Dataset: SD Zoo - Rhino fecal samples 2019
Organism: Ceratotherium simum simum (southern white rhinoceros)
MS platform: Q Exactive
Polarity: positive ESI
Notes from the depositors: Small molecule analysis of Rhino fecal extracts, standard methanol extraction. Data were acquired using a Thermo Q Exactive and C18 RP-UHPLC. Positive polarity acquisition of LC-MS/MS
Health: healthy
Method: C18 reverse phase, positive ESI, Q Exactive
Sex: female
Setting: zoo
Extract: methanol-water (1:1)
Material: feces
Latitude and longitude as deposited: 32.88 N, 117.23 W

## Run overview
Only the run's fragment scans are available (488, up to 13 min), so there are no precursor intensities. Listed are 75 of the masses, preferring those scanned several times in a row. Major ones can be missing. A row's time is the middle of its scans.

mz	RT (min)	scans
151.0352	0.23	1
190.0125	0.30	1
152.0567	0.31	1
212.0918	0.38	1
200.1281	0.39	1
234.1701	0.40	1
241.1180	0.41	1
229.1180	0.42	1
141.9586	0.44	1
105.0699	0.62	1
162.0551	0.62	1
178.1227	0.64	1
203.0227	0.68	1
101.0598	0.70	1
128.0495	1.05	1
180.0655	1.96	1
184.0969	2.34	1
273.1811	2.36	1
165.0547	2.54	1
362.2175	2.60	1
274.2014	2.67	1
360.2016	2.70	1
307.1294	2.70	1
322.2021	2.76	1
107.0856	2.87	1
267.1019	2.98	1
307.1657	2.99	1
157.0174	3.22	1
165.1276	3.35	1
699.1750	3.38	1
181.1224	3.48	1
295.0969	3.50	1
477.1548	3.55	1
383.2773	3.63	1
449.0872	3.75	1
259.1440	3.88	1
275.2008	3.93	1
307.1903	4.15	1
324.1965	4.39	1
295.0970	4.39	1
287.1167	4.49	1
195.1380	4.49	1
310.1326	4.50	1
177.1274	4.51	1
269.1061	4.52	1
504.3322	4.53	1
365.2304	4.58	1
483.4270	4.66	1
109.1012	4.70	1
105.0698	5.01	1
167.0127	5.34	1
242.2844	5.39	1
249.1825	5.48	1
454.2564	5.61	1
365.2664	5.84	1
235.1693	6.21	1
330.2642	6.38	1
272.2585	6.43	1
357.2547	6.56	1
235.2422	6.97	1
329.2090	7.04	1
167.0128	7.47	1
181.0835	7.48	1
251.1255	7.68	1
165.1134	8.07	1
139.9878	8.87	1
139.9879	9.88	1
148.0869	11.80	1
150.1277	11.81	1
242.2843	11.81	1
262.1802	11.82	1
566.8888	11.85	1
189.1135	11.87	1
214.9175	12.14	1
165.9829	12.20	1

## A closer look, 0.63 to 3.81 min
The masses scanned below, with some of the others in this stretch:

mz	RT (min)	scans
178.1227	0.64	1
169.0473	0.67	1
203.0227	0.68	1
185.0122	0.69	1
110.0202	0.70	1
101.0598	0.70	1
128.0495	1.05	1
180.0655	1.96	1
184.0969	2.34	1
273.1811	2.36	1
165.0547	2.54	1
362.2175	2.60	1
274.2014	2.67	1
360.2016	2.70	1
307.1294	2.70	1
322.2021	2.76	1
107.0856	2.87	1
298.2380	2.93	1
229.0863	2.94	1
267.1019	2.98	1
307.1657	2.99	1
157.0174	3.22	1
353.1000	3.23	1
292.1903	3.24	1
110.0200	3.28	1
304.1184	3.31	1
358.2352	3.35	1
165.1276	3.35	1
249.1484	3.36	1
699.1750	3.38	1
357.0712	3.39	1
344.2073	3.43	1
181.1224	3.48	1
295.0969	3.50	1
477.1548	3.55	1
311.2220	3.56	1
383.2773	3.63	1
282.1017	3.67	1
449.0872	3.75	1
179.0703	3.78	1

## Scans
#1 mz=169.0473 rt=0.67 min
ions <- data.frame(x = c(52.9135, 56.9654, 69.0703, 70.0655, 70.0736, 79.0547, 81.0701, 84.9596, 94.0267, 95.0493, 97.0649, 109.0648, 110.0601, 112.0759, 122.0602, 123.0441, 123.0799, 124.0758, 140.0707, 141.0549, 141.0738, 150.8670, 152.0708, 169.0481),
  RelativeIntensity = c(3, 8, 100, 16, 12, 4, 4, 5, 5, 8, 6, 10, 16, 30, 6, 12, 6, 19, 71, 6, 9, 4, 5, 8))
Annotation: Low-mass fragments fit 97.0649 C6H9O+, 69.0703 C5H9+.

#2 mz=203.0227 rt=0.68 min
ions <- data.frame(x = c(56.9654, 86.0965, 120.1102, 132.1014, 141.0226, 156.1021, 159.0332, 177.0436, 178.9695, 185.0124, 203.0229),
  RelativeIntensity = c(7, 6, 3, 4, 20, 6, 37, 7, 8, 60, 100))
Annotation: Reads as calcium adduct ion (CaC6H11O5+).

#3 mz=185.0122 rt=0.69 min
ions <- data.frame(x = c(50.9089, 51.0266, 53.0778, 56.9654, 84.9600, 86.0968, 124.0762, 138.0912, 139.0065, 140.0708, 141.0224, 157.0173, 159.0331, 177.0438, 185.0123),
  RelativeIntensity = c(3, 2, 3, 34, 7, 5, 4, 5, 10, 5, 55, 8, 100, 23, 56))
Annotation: Reads as calcium adduct ion (CaC6H9O4+).

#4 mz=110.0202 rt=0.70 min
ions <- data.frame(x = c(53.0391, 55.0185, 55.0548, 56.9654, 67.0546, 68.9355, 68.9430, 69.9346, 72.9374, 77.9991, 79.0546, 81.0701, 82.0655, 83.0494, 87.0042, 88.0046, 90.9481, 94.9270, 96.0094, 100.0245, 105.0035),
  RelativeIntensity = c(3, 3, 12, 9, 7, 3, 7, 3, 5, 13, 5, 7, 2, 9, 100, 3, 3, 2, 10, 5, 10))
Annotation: Likely inorganic or metal-containing ion. This scan alone may not settle the call.

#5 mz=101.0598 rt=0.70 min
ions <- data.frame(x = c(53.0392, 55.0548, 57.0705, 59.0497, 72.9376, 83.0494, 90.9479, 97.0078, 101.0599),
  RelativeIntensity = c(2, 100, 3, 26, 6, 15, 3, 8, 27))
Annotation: Tentatively 5-valerolactone, O=C1CCCCO1 (C5H8O2, [M+H]+). Class: Lactones.
Peaks: 101.0599 precursor; 83.0494 C5H7O+ (H2O lost); 59.0497 C3H7O+ (C2H2O lost); 55.0548 C4H7+ (CH2O2 lost)
Chance of each structure for C5H8O2 [M+H]+: 5-valerolactone, O=C1CCCCO1, p=0.64; Gamma-Valerolactone, CC1CCC(=O)O1, p=0.05; other, p=0.31

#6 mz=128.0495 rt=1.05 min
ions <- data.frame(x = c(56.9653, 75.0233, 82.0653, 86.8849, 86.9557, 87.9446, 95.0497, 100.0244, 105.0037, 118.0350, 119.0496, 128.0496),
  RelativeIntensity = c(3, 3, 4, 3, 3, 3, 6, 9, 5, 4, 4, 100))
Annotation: Tentative composition C9H6N+. Another ion of the same compound would help confirm this.

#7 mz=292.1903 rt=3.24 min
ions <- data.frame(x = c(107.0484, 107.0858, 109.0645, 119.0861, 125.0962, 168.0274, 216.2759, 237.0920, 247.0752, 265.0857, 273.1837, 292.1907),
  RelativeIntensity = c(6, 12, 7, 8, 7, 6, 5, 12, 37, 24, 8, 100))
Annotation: Low-mass fragments fit 125.0962 C8H13O+, 119.0861 C9H11+, 109.0645 C7H9O+, 107.0858 C8H11+.

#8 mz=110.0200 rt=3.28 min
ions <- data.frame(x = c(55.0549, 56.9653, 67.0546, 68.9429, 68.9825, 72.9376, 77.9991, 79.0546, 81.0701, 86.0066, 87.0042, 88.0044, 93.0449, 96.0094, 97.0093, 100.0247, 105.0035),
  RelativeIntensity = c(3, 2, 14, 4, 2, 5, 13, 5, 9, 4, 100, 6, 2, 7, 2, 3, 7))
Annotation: Likely inorganic or metal-containing ion. This scan alone may not settle the call.

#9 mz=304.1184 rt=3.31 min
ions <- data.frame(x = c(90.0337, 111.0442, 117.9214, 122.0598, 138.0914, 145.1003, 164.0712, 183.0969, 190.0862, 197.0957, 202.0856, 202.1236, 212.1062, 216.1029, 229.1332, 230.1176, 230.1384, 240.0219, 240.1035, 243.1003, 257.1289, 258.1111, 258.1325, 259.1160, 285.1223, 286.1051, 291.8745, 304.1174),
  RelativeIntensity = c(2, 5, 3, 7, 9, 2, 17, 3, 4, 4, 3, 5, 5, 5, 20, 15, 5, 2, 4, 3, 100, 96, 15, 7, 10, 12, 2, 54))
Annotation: Mass differences fit C2H2O3 to 230.1176. Low-mass fragments fit 138.0914 C8H12NO+, 122.0598 C7H8NO+, 111.0442 C6H7O2+.

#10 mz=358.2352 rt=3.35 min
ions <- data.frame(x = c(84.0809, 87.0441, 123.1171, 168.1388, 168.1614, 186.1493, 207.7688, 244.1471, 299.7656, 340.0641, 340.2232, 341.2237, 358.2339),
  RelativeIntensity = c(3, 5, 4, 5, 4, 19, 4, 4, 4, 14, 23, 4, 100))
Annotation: Tentative composition C17H32N3O5+. This scan alone may not settle the call.
Peaks: 358.2339 precursor; 340.2232 C17H30N3O4+ (H2O lost); 186.1493 C10H20NO2+; 168.1388 C10H18NO+; 123.1171 C9H15+; 87.0441 C4H7O2+; 84.0809 C5H10N+

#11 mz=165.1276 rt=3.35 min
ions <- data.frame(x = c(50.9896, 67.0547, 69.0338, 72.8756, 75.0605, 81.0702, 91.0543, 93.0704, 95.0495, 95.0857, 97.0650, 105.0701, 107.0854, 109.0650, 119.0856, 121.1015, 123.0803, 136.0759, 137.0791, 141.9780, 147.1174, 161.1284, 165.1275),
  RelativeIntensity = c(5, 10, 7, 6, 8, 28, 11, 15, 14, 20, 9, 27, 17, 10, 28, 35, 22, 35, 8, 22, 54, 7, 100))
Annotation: Ion C11H17O+, likely [M+H]+ of C11H16O; structure open. Class: Organooxygen compounds.
Peaks: 165.1275 precursor; 147.1174 C11H15+ (H2O lost); 123.0803 C8H11O+ (C3H6 lost); 121.1015 C9H13+ (C2H4O lost); 119.0856 C9H11+ (C2H6O lost); 109.0650 C7H9O+ (C4H8 lost); 107.0854 C8H11+ (C3H6O lost); 105.0701 C8H9+ (C3H8O lost); 97.0650 C6H9O+ (C5H8 lost); 95.0857 C7H11+ (C4H6O lost); 95.0495 C6H7O+ (C5H10 lost); 93.0704 C7H9+ (C4H8O lost); 91.0543 C7H7+ (C4H10O lost); 81.0702 C6H9+ (C5H8O lost); 69.0338 C4H5O+ (C7H12 lost); 67.0547 C5H7+ (C6H10O lost)
Chance of each structure for C11H16O [M+H]+: bicyclo[5.3.1]undec-7-en-2-one, O=C1CCCCC2=CCCC1C2, p=0.10; other, p=0.90

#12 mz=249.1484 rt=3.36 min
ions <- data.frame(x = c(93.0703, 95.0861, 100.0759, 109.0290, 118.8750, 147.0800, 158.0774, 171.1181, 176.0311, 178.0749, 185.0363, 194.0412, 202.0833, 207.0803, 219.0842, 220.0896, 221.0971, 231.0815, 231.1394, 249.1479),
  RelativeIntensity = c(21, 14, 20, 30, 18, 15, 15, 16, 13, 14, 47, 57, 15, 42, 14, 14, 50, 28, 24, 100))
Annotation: The ion is C15H21O3+. This scan alone may not settle the call.

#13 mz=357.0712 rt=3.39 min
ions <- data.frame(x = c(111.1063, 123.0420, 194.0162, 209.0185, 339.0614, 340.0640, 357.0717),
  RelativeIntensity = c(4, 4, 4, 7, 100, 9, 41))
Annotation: Formula candidates: C14H19ClNaO7+ 0.58; C20H18ClO2S+ 0.31. If right, neutral C14H19ClO7, [M+Na]+. Under C14H19ClNaO7+: peaks explained: 339.0614 C14H17ClNaO6+, 209.0185 C5H11ClNaO5+, 123.0420 C5H8NaO2+. Mass differences fit H2O to 339.0614.

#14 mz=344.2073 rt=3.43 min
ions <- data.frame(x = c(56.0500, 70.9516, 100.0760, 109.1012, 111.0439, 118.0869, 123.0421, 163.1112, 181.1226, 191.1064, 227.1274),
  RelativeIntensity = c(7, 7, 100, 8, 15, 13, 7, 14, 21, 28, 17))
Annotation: Ion C17H30NO6+, likely [M+H]+ of C17H29NO6; structure open.
Peaks: 227.1274 C12H19O4+; 181.1226 C11H17O2+; 163.1112 C11H15O+; 118.0869 C5H12NO2+; 111.0439 C6H7O2+; 109.1012 C8H13+; 100.0760 C5H10NO+; 56.0500 C3H6N+

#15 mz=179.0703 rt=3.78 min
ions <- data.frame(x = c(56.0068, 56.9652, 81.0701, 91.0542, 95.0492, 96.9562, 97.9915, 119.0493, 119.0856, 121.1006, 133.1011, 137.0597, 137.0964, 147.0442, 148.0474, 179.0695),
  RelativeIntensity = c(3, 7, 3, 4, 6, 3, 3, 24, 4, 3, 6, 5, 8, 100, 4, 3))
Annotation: The ion is C10H11O3+. Class: Cinnamic acids and derivatives.
Peaks: 179.0695 precursor; 147.0442 C9H7O2+ (CH4O lost); 137.0597 C8H9O2+ (C2H2O lost); 119.0493 C8H7O+ (C2H4O2 lost); 95.0492 C6H7O+ (C4H4O2 lost); 91.0542 C7H7+ (C3H4O3 lost)

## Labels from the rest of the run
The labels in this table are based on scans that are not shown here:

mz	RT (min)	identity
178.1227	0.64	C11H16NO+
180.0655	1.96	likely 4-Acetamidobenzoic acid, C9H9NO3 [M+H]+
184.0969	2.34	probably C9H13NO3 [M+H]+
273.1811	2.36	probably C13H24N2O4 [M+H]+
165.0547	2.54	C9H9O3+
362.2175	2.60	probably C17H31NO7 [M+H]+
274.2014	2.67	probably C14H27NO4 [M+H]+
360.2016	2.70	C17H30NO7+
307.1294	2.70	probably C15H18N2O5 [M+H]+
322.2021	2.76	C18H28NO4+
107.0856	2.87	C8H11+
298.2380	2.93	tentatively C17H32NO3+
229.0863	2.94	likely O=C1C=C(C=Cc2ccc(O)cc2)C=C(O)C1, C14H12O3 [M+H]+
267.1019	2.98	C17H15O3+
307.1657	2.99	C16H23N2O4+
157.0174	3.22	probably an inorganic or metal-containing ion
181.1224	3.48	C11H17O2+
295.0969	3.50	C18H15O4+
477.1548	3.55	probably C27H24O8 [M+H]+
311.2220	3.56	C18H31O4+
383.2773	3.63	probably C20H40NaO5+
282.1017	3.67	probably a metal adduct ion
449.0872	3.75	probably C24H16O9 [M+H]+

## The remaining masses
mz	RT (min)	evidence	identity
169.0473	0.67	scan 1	not assigned
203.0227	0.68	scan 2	probably a calcium adduct ion
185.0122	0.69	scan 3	probably a calcium adduct ion
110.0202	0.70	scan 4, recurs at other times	probably an inorganic or metal-containing ion (perhaps background, or a peak's tail)
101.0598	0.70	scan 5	tentatively 5-valerolactone, C5H8O2 [M+H]+
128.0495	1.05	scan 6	tentatively C9H6N+
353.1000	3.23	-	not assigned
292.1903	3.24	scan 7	not assigned
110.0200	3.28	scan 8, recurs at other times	probably an inorganic or metal-containing ion (perhaps background, or a peak's tail)
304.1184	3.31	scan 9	not assigned
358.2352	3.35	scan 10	tentatively C17H32N3O5+
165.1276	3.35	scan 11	probably C11H16O [M+H]+
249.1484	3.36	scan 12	probably C15H21O3+
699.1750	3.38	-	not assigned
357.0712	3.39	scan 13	not assigned
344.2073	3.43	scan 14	probably C17H29NO6 [M+H]+
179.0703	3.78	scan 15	C10H11O3+